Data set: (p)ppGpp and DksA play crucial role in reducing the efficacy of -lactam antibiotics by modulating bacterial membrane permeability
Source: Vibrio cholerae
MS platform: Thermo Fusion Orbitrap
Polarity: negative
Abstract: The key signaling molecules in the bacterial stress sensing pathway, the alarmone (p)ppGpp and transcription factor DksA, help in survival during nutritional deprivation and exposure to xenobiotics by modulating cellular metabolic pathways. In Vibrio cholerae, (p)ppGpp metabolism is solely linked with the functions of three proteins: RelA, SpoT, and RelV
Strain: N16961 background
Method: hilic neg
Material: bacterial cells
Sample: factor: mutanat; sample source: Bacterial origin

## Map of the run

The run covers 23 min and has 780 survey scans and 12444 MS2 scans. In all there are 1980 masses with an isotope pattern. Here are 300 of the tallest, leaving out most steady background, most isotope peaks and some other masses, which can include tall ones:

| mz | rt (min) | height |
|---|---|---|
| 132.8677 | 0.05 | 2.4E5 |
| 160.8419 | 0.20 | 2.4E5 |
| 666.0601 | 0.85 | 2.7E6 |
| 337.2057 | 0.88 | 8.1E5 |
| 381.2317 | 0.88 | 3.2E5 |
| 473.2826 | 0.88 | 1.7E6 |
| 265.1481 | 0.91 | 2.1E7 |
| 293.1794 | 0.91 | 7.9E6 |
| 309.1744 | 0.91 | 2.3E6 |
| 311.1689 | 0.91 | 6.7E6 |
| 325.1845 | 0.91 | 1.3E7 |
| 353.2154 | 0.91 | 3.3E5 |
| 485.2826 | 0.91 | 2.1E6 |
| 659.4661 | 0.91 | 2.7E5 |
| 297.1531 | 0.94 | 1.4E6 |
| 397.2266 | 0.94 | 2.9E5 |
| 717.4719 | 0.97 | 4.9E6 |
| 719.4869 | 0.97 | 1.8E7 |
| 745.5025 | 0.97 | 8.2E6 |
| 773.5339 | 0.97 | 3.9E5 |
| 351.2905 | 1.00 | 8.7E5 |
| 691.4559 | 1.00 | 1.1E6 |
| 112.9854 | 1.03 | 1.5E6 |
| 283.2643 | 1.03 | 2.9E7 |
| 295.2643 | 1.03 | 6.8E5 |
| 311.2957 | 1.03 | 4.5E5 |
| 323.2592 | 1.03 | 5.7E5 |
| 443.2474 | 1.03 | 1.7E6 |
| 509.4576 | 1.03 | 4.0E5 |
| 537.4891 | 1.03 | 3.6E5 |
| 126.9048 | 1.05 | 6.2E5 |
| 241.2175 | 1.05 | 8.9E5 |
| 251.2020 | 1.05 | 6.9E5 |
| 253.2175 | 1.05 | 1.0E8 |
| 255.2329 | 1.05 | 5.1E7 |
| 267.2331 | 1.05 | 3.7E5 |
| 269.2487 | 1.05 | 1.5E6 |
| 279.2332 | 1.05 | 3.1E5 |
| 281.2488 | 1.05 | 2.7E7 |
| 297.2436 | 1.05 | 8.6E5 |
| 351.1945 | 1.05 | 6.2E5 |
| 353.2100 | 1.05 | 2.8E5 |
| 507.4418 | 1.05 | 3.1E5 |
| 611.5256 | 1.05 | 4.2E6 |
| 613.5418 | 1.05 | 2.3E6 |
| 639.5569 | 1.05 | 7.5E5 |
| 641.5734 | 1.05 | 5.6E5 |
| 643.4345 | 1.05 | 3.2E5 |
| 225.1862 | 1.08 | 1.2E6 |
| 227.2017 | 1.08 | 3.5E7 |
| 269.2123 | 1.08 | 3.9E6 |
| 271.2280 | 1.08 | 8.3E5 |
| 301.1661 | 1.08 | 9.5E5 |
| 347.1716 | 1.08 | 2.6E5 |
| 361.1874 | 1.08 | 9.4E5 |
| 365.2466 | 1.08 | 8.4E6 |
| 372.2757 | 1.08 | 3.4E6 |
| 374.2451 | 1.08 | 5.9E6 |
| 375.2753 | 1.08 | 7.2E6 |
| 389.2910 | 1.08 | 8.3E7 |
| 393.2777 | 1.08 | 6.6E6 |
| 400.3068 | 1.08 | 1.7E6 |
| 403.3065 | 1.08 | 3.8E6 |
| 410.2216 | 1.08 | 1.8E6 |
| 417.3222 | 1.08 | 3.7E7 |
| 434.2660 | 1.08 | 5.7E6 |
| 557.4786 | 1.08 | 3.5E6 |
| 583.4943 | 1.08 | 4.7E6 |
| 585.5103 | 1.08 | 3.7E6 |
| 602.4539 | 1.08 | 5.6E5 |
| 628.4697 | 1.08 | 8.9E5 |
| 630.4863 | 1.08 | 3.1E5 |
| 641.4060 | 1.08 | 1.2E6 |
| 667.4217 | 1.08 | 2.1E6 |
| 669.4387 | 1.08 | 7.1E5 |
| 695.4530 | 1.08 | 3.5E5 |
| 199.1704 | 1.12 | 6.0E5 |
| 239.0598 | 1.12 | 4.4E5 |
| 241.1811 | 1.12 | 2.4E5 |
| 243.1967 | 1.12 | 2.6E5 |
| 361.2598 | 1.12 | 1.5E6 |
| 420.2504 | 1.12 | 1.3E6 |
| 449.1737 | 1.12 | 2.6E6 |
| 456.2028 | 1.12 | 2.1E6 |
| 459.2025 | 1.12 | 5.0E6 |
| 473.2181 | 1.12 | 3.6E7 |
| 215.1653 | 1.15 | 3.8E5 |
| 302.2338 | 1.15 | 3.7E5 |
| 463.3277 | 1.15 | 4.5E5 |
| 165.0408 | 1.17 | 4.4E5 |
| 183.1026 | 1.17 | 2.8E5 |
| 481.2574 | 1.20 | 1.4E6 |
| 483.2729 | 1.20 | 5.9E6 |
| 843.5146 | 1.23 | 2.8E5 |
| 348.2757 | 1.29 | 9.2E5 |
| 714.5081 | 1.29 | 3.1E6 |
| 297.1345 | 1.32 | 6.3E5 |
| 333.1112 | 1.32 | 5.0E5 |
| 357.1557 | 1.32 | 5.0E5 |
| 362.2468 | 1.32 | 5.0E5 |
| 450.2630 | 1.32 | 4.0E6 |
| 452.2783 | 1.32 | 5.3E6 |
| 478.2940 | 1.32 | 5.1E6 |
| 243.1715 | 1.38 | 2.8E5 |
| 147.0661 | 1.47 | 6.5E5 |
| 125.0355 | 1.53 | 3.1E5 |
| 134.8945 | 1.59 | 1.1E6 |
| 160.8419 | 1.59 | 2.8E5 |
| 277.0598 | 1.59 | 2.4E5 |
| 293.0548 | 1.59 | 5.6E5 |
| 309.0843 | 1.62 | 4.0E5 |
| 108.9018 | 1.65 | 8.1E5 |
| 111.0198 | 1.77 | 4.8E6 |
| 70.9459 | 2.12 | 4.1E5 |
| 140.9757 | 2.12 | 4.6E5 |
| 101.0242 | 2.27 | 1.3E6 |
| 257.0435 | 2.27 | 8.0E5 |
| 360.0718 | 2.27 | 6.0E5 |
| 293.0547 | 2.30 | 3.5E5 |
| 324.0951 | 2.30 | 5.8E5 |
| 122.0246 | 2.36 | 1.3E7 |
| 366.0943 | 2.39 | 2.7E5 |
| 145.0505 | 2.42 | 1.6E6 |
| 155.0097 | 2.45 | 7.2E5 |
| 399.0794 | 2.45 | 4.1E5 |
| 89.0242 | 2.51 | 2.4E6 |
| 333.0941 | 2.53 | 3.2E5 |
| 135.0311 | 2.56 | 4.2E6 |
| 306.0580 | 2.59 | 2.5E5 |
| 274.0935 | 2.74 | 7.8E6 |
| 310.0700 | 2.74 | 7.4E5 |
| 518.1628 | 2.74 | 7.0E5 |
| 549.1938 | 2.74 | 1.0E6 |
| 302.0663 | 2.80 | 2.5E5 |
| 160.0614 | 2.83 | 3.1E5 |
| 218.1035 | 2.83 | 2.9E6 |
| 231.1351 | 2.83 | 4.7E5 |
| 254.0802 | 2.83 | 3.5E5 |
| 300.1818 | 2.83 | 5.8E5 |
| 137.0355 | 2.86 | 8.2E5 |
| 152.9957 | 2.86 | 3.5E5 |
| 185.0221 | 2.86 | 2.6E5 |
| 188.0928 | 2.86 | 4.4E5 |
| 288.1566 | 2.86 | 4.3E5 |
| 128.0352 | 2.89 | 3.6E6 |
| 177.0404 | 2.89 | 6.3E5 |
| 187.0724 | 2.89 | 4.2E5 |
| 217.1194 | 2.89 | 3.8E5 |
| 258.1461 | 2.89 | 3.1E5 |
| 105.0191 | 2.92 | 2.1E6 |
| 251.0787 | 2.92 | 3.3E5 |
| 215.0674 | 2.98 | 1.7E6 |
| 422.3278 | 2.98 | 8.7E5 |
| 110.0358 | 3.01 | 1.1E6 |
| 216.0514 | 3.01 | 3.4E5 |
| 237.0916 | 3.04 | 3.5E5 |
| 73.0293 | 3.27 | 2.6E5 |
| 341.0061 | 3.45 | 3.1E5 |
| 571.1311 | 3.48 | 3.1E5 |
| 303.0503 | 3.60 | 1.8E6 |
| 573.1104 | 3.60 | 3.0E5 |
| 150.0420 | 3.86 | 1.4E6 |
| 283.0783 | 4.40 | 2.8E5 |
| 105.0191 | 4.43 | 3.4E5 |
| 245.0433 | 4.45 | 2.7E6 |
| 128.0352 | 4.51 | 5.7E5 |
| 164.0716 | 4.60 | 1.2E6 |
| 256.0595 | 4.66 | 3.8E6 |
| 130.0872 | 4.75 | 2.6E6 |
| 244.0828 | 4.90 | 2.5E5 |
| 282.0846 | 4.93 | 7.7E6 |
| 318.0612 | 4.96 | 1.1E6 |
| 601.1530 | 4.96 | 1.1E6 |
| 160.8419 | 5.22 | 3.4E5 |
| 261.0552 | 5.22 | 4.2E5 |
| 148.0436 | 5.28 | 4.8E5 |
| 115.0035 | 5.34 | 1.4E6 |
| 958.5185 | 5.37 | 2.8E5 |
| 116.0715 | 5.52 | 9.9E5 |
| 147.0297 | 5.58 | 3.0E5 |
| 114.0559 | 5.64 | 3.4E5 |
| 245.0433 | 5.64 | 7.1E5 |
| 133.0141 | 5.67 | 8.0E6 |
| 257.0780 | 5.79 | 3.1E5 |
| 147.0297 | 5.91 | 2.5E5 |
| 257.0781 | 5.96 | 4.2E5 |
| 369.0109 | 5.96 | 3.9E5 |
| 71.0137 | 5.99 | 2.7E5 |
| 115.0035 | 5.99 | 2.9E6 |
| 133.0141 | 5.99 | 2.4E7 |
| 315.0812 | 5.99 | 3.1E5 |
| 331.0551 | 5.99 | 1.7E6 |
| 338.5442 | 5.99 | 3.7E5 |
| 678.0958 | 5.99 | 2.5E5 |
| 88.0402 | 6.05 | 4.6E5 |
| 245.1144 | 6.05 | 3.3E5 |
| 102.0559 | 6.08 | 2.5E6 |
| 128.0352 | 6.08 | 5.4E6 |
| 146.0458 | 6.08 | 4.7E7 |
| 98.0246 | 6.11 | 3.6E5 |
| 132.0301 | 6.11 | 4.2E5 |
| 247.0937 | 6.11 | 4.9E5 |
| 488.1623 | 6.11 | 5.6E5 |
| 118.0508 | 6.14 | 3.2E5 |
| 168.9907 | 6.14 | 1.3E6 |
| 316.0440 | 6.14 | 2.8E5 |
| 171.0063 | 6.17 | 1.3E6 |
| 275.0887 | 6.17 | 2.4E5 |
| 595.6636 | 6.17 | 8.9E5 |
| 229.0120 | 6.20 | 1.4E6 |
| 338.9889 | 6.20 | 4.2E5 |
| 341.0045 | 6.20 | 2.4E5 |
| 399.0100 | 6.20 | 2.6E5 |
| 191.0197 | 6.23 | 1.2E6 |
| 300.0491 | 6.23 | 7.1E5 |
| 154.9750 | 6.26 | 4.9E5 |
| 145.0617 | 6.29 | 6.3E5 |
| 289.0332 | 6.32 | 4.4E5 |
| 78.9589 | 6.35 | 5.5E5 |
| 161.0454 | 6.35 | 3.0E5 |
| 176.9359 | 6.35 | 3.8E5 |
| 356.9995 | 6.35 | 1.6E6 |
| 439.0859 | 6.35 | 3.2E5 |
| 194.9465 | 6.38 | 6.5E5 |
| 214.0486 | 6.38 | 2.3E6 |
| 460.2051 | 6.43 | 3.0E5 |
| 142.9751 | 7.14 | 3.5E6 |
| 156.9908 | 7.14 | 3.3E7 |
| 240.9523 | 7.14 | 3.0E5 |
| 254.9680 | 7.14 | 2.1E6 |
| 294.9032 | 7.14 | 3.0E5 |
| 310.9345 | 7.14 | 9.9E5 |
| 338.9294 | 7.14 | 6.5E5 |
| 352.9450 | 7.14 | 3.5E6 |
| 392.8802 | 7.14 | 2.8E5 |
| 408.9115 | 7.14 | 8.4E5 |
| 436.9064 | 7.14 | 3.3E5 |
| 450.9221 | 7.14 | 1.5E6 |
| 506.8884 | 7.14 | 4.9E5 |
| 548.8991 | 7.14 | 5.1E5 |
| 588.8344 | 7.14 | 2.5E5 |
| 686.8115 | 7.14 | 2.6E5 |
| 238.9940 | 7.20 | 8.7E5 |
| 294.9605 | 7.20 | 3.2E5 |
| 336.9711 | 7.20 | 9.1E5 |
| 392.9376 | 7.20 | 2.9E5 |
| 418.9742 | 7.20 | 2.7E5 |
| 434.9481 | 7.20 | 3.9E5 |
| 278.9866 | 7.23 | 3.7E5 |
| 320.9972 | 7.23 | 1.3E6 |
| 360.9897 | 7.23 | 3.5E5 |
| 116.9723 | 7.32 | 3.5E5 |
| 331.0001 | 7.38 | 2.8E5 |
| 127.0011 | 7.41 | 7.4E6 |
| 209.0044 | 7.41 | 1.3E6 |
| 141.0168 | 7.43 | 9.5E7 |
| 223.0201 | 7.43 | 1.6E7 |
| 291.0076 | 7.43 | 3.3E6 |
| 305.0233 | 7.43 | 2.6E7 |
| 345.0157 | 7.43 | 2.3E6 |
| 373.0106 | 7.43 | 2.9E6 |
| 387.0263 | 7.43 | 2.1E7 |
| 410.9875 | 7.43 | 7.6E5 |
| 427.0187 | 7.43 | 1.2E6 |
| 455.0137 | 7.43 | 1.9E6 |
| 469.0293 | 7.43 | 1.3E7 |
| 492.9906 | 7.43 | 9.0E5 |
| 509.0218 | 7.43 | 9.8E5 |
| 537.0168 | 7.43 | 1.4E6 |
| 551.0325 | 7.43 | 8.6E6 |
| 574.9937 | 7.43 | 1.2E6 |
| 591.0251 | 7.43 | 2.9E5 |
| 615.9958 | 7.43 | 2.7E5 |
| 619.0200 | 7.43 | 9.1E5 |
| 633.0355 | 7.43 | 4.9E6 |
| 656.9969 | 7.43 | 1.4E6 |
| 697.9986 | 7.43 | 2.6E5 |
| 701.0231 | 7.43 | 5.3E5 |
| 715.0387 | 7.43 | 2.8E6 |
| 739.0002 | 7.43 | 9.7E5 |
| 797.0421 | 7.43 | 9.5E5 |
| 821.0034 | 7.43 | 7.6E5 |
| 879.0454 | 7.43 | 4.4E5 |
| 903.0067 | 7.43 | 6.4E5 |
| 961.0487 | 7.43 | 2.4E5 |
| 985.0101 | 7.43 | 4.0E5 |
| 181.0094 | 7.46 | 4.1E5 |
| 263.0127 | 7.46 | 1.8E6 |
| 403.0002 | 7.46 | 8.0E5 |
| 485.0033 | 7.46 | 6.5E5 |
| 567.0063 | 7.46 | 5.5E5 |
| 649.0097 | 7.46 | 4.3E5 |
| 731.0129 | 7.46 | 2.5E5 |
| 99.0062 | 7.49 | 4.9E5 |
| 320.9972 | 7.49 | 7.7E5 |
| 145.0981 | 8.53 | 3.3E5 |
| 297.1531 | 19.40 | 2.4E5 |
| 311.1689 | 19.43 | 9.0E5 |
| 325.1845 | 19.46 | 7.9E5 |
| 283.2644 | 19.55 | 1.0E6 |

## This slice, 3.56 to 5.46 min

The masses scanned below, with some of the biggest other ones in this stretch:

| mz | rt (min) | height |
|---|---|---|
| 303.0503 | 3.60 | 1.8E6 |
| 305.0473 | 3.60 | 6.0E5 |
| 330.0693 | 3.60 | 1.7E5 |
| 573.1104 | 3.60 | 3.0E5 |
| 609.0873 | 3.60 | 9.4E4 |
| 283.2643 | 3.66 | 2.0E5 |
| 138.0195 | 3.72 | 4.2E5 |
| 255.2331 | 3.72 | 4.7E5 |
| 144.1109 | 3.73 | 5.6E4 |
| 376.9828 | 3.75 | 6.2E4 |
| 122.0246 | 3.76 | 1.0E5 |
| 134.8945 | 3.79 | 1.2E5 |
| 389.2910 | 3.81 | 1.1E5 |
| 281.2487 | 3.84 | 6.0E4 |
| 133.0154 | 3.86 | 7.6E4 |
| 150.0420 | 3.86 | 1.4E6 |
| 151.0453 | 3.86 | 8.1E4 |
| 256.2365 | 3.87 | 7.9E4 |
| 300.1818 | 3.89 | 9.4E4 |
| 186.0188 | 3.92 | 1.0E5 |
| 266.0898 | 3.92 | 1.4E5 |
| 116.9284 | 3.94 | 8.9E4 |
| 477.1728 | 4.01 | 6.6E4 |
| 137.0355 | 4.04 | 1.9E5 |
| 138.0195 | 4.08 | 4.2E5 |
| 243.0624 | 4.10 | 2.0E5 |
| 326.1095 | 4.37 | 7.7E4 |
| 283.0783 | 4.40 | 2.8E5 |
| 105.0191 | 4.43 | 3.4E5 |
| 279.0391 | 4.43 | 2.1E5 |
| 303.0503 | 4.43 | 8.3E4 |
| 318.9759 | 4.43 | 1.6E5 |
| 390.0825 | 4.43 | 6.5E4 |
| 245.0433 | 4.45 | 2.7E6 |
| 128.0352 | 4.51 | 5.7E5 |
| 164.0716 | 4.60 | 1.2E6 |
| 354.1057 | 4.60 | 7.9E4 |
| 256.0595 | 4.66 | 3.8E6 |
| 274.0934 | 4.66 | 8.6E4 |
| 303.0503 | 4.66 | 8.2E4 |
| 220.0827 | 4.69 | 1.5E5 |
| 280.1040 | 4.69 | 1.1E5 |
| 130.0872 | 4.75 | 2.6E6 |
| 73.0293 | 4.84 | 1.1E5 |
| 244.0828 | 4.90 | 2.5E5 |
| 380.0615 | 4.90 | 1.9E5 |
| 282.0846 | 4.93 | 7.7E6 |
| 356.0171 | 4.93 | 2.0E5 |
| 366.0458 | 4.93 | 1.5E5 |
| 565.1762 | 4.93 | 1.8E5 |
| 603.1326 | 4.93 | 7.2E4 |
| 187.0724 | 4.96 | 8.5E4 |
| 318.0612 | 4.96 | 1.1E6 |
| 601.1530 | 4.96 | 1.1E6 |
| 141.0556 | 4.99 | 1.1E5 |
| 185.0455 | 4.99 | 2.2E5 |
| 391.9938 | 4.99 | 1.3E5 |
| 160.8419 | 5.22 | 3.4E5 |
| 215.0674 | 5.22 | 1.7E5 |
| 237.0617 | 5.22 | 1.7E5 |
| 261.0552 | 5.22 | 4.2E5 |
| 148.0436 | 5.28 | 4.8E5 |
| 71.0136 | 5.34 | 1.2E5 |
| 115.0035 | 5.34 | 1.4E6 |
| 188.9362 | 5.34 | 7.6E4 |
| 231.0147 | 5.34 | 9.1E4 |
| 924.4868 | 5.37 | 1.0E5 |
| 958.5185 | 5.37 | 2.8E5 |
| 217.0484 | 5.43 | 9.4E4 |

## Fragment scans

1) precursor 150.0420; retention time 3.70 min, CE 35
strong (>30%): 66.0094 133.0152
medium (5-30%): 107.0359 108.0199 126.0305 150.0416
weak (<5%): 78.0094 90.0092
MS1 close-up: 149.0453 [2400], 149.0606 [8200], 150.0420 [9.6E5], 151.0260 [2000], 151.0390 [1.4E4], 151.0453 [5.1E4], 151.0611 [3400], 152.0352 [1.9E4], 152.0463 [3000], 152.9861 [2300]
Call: [M-H]- of guanine (C5H5N5O); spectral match. Nc1nc2nc[nH]c2c(=O)[nH]1. Belongs to Imidazopyrimidines.
Peaks:
  78.0094: C3N3-
  90.0092: C4N3-
  107.0359: C4H3N4-
  108.0199: C4H2N3O-
  150.0416: C5H4N5O- precursor

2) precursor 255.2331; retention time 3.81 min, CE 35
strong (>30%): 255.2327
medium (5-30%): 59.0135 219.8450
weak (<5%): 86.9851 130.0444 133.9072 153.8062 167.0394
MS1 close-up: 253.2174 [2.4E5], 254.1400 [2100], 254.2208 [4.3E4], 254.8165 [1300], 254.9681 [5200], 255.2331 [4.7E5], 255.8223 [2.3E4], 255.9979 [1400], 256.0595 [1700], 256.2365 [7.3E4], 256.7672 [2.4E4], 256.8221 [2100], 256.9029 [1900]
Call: Composition C16H31O2-; not identified further.

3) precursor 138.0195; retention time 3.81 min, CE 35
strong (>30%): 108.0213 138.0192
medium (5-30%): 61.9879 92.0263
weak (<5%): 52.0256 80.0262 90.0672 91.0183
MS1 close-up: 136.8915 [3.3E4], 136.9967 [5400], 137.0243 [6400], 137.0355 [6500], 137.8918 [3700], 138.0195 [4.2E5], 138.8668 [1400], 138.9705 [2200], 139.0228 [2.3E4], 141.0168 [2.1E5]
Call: Ion C6H4NO3-, likely [M-H]- of C6H5NO3; structure open.

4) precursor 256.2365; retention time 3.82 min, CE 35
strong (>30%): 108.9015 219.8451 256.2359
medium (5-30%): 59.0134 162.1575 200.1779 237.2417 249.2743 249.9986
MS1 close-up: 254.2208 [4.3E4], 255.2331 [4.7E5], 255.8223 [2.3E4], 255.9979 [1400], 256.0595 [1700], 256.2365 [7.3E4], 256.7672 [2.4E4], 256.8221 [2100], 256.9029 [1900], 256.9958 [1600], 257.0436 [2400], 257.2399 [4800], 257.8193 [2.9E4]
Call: Composition C16H31O2-; not identified further. What was isolated is the M+1 isotope of that ion.

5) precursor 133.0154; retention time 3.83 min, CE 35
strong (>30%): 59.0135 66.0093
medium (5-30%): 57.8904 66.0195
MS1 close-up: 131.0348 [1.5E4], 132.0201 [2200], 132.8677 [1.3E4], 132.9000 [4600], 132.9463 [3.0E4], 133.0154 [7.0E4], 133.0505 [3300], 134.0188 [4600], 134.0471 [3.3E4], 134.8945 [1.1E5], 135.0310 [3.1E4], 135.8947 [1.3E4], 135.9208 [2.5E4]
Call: Tentative composition C5HN4O-. May be an in-source fragment.

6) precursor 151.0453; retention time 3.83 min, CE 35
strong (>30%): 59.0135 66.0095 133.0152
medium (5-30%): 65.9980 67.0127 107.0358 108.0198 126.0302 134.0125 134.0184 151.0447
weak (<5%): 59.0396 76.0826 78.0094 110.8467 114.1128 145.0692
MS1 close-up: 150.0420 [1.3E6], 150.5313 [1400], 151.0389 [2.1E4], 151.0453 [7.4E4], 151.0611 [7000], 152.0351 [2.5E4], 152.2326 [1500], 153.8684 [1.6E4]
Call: Tentative composition C5H4N5O-. What was isolated is the M+1 isotope of that ion.

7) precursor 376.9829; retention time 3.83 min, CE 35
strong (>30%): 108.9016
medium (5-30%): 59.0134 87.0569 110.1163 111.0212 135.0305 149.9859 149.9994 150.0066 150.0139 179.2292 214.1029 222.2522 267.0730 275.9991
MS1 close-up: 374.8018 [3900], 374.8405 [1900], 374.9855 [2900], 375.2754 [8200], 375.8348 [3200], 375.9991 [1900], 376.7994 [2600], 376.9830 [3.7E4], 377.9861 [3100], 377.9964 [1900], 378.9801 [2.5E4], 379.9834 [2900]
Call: Not annotated.

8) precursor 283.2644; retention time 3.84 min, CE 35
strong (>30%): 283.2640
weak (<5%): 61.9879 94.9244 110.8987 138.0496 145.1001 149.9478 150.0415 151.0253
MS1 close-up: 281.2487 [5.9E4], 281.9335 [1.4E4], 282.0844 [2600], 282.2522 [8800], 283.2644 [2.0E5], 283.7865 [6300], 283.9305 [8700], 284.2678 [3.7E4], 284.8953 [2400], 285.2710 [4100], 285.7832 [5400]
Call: Tentative composition C18H35O2-.

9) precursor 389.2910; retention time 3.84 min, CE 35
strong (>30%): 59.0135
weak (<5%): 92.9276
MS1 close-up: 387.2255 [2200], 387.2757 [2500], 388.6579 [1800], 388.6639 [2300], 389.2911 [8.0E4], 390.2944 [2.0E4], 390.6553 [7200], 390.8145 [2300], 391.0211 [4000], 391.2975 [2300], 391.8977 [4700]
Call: Tentative composition C21H41O6-.
Peaks:
  59.0135: C2H3O2-

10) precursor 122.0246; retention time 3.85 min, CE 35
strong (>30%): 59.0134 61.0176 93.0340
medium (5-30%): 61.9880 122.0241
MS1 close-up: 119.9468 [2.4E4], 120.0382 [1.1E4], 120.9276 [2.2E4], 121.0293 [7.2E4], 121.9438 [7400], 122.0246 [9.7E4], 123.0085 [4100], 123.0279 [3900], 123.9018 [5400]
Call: Tentative composition C6H4NO2-. This scan alone may not settle the call.

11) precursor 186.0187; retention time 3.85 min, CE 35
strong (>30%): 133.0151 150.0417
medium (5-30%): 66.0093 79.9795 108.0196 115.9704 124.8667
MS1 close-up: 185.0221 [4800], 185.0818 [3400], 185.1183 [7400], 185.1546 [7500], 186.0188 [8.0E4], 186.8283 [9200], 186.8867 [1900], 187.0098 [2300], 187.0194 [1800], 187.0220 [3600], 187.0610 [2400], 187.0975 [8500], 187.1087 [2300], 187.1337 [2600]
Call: Appears at about the same time as scan 1, and the two masses fit one molecule, C5H5N5O, as [M-H]- there and [M+Cl]- here. [M+Cl]- of C5H5N5O, probably guanine, Nc1nc(O)c2[nH]cnc2n1.
Chance of each structure for C5H5N5O [M+Cl]-:
  0.85 guanine, Nc1nc(O)c2[nH]cnc2n1
  0.15 other
Peaks:
  108.0196: C4H2N3O-
  150.0417: C5H4N5O-

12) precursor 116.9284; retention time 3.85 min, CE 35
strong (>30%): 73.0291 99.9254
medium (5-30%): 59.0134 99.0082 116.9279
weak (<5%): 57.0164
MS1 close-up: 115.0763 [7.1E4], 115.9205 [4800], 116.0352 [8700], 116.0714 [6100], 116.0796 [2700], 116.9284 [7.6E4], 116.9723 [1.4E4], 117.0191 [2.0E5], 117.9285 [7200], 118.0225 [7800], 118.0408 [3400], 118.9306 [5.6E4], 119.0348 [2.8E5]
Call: No confident match or formula. The spectrum may be mixed.

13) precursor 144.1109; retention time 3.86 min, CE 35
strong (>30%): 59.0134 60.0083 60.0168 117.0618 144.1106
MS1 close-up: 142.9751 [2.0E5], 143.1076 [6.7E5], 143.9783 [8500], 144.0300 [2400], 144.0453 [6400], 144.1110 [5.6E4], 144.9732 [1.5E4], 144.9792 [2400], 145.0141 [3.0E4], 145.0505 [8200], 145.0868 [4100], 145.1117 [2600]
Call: Composition C8H15O2-; not identified further. What was isolated is the M+1 isotope of that ion.

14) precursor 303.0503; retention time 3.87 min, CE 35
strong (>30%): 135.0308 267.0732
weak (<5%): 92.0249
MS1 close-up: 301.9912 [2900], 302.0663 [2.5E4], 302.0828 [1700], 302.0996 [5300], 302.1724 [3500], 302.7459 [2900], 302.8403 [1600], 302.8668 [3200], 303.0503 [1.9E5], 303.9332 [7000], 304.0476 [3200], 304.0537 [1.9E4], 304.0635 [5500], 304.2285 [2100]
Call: [M+Cl]- of C10H12N4O5, probably Inosine, O=c1nc[nH]c2c1ncn2C1OC(CO)C(O)C1O.
Chance of each structure for C10H12N4O5 [M+Cl]-:
  0.78 Inosine, O=c1nc[nH]c2c1ncn2C1OC(CO)C(O)C1O
  0.22 other
Peaks:
  135.0308: C5H3N4O- (piece *n1cnc2c(=O)nc[nH]c21)
  267.0732: C10H11N4O5-

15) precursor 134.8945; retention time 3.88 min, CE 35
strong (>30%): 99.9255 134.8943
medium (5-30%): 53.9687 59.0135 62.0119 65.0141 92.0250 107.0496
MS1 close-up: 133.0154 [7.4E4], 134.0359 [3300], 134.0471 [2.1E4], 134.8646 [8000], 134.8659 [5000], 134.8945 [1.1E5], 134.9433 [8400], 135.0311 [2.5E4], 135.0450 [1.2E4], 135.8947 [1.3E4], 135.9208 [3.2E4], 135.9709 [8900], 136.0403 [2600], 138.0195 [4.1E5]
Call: No confident match or formula.

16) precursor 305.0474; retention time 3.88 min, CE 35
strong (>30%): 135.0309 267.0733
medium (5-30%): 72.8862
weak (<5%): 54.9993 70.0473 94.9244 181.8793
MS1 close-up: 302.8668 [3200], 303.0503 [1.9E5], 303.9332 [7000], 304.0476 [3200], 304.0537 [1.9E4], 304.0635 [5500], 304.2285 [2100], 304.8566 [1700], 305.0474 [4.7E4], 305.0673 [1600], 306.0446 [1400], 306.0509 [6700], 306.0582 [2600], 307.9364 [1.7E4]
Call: Ion C10H12ClN4O5-, likely [M-H]- of C10H13ClN4O5; structure open. What was isolated is the M+2 isotope of that ion.

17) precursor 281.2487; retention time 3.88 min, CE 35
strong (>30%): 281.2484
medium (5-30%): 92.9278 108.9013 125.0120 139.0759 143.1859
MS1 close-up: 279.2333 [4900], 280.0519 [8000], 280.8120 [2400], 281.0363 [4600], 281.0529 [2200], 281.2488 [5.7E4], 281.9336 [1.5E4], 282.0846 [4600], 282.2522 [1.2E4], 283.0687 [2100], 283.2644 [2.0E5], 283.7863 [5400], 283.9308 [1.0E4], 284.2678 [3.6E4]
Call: Tentative composition C18H33O2-. This scan alone may not settle the call.

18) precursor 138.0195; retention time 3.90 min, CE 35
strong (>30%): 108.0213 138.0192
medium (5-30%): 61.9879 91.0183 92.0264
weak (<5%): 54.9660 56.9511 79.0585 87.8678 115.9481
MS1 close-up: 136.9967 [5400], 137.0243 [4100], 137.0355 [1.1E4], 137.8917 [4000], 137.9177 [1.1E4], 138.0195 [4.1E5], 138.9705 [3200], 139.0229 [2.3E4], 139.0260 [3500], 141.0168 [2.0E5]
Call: Composition C6H4NO3-; not identified further.

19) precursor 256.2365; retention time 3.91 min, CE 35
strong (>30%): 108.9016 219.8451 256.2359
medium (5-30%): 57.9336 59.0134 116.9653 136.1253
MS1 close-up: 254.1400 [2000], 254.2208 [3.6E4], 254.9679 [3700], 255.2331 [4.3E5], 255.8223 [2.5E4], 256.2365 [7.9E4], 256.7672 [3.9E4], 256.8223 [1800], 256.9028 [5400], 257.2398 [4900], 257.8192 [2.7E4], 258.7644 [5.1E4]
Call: Composition C16H31O2-; not identified further. What was isolated is the M+1 isotope of that ion.

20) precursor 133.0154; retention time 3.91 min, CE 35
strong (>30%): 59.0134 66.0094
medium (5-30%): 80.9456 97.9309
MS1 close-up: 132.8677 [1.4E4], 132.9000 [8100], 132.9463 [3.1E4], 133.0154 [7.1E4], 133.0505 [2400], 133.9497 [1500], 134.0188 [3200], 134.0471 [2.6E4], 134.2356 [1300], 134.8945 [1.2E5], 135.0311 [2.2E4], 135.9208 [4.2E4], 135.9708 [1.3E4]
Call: Tentative composition C5HN4O-. This scan alone may not settle the call.

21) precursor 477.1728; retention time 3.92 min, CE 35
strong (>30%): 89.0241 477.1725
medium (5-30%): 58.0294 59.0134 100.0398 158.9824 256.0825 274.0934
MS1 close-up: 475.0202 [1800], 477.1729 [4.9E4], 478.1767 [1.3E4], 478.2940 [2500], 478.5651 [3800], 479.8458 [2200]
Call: [M-H]- of C19H30N2O12; best candidate, uncertain: (NAG)(anNAM)-None, CC(=O)NC1C(OC2C3COC(O3)C(NC(C)=O)C2OC(C)C(=O)O)OC(CO)C(O)C1O.
Chance of each structure for C19H30N2O12 [M-H]-:
  0.65 (NAG)(anNAM)-None, CC(=O)NC1C(OC2C3COC(O3)C(NC(C)=O)C2OC(C)C(=O)O)OC(CO)C(O)C1O
  0.35 other
Peaks:
  58.0294: C2H4NO-
  59.0134: C2H3O2-
  89.0241: C3H5O3-
  100.0398: C4H6NO2-
  256.0825: C11H14NO6-
  477.1725: C19H29N2O12- precursor

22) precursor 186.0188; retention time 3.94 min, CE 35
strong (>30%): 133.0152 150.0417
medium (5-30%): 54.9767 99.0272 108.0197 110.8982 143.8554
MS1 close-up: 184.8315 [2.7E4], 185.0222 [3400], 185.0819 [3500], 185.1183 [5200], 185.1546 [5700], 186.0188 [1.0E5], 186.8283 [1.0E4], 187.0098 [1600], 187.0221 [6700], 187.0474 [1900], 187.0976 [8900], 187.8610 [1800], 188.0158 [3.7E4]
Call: This mass peaks at the same time as that of scan 1, and the two masses fit one molecule, C5H5N5O, as [M-H]- there and [M+Cl]- here. So this ion is probably C5H5ClN5O-.
Chance of each structure for C5H5N5O [M+Cl]-:
  0.35 guanine, Nc1nc(O)c2[nH]cnc2n1
  0.65 other
Peaks:
  108.0197: C4H2N3O-
  150.0417: C5H4N5O-

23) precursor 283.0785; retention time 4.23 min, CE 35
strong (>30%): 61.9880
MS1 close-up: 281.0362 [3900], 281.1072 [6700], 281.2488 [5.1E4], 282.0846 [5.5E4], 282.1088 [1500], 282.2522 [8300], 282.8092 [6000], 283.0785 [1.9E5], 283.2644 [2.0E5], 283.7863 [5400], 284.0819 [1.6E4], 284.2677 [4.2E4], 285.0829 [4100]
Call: Tentative composition C8H15N2O9-. This scan alone may not settle the call. The spectrum may be mixed.

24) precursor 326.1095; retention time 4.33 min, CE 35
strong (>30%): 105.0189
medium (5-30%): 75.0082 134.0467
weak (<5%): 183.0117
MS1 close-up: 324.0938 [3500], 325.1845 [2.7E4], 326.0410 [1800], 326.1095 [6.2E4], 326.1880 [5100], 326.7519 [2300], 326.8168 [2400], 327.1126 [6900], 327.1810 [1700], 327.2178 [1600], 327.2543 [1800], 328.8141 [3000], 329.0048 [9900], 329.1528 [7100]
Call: Composition C11H20NO10-; not identified further. Another ion of the same compound would help confirm this.
Peaks:
  75.0082: C2H3O3-
  105.0189: C3H5O4-

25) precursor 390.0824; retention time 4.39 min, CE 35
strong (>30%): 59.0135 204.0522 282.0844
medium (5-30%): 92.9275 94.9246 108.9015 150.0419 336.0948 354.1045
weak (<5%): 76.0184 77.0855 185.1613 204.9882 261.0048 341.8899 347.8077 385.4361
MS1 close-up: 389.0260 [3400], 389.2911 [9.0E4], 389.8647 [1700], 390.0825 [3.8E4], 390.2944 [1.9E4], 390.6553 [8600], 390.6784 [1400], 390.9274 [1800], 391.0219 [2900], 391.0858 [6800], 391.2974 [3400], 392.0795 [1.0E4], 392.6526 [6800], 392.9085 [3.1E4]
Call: Ion C13H17ClN5O7-, likely [M+Cl]- of C13H17N5O7; structure open. Likely class: Purine nucleosides. Another ion of the same compound would help confirm this.
Peaks:
  59.0135: C2H3O2-
  150.0419: C5H4N5O-
  204.0522: C8H6N5O2-
  336.0948: C13H14N5O6-
  354.1045: C13H16N5O7-

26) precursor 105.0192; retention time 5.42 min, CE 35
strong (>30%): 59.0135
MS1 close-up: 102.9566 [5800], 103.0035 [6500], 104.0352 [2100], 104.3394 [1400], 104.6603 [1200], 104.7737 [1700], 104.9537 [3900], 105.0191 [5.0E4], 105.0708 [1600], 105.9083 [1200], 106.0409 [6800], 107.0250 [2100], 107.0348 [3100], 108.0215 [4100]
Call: Composition C3H5O4-; not identified further. This scan alone may not settle the call.
Peaks:
  59.0135: C2H3O2-

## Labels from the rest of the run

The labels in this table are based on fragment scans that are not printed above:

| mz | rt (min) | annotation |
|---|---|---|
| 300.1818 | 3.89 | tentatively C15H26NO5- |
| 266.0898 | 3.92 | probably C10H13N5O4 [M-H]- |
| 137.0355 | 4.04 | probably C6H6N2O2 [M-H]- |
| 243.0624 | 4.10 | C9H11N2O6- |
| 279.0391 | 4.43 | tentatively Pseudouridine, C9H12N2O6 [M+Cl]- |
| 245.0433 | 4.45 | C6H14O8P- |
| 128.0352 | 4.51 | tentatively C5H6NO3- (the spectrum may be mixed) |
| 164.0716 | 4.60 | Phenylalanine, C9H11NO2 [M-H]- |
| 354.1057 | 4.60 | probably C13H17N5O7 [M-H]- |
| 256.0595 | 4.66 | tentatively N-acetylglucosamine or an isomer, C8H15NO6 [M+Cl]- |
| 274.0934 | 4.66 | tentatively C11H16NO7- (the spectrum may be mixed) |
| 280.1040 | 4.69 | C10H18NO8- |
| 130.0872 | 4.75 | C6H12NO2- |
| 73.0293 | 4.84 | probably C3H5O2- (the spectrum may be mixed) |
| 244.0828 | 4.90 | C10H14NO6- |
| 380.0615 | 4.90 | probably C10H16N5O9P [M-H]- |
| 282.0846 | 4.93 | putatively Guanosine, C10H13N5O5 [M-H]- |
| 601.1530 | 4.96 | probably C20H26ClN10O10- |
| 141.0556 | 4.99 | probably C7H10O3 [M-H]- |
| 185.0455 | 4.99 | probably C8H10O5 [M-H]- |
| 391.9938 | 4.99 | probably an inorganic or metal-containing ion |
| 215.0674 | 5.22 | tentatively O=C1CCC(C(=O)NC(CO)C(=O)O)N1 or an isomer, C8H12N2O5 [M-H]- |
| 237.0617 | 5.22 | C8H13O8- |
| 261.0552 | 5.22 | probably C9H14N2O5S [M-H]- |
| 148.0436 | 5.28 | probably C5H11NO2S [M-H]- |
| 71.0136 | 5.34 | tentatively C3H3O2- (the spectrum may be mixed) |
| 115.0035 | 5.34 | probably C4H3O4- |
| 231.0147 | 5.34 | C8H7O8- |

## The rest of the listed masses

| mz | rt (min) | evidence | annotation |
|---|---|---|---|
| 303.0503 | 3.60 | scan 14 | likely Inosine, C10H12N4O5 [M+Cl]- |
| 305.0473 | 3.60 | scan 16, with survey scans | probably an isotope peak of 303.0503 |
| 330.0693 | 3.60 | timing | probably [M+NO3]- of the molecule that gives 303.0503 (likely Inosine) |
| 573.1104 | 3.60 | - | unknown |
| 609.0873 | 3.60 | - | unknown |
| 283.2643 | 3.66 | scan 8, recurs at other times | tentatively C18H35O2- (perhaps background, or a peak's tail) |
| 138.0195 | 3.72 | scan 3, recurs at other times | probably C6H5NO3 [M-H]- (perhaps background, or a peak's tail) |
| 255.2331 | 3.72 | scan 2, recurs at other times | probably C16H31O2- (perhaps background, or a peak's tail) |
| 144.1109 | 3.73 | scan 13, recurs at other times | perhaps an isotope peak of C8H15O2- (perhaps background, or a peak's tail) |
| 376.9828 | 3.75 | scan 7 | unknown |
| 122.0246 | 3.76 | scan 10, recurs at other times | tentatively C6H4NO2- (perhaps background, or a peak's tail) |
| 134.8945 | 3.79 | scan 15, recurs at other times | unknown (perhaps background, or a peak's tail) |
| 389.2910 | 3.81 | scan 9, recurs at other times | tentatively C21H41O6- (perhaps background, or a peak's tail) |
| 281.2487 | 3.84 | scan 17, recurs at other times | tentatively C18H33O2- (perhaps background, or a peak's tail) |
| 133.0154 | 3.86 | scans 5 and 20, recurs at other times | tentatively C5HN4O- (perhaps background, or a peak's tail) |
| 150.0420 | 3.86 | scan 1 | putatively guanine, C5H5N5O [M-H]- |
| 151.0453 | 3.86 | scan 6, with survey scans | probably an isotope peak of 150.0420 |
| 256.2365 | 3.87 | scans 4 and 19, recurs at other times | perhaps an isotope peak of C16H31O2- (perhaps background, or a peak's tail) |
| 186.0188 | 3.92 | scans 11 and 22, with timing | probably [M+Cl]- of the molecule that gives 150.0420 (putatively guanine) |
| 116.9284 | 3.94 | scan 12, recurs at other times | unknown (perhaps background, or a peak's tail) |
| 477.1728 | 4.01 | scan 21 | tentatively (NAG)(anNAM)-None, C19H30N2O12 [M-H]- |
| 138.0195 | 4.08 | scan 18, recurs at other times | probably C6H4NO3- (perhaps background, or a peak's tail) |
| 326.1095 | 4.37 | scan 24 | probably C11H20NO10- |
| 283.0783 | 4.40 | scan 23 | tentatively C8H15N2O9- (the spectrum may be mixed) |
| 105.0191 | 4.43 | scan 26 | probably C3H5O4- |
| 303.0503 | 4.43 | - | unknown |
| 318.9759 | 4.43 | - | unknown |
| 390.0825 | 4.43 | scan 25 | probably C13H17N5O7 [M+Cl]- |
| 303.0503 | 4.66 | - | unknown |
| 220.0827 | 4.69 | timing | probably [M-H]- of the molecule that gives 256.0595 (tentatively N-acetylglucosamine or an isomer) |
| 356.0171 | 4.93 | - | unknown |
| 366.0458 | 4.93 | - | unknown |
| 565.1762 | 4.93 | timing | probably [2M-H]- of the molecule that gives 282.0846 (putatively Guanosine) |
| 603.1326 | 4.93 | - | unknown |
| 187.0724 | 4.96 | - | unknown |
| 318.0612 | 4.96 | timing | probably [M+Cl]- of the molecule that gives 282.0846 (putatively Guanosine) |
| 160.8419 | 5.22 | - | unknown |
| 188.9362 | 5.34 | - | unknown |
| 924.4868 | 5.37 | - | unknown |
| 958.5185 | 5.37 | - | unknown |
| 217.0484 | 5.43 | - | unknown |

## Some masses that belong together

- At 3.60 min, 2 masses probably come from one molecule, likely Inosine (C10H12N4O5): 303.0503 [M+Cl]- and 330.0693 [M+NO3]-.
- At 3.86 min, 2 masses probably come from one molecule, putatively guanine (C5H5N5O): 150.0420 [M-H]- and 186.0188 [M+Cl]-.
- At 4.66 min, 2 masses probably come from one molecule, tentatively N-acetylglucosamine or an isomer (C8H15NO6): 256.0595 [M+Cl]- and 220.0827 [M-H]-.
- At 4.93 min, 3 masses probably come from one molecule, putatively Guanosine (C10H13N5O5): 282.0846 [M-H]-, 318.0612 [M+Cl]- and 565.1762 [2M-H]-.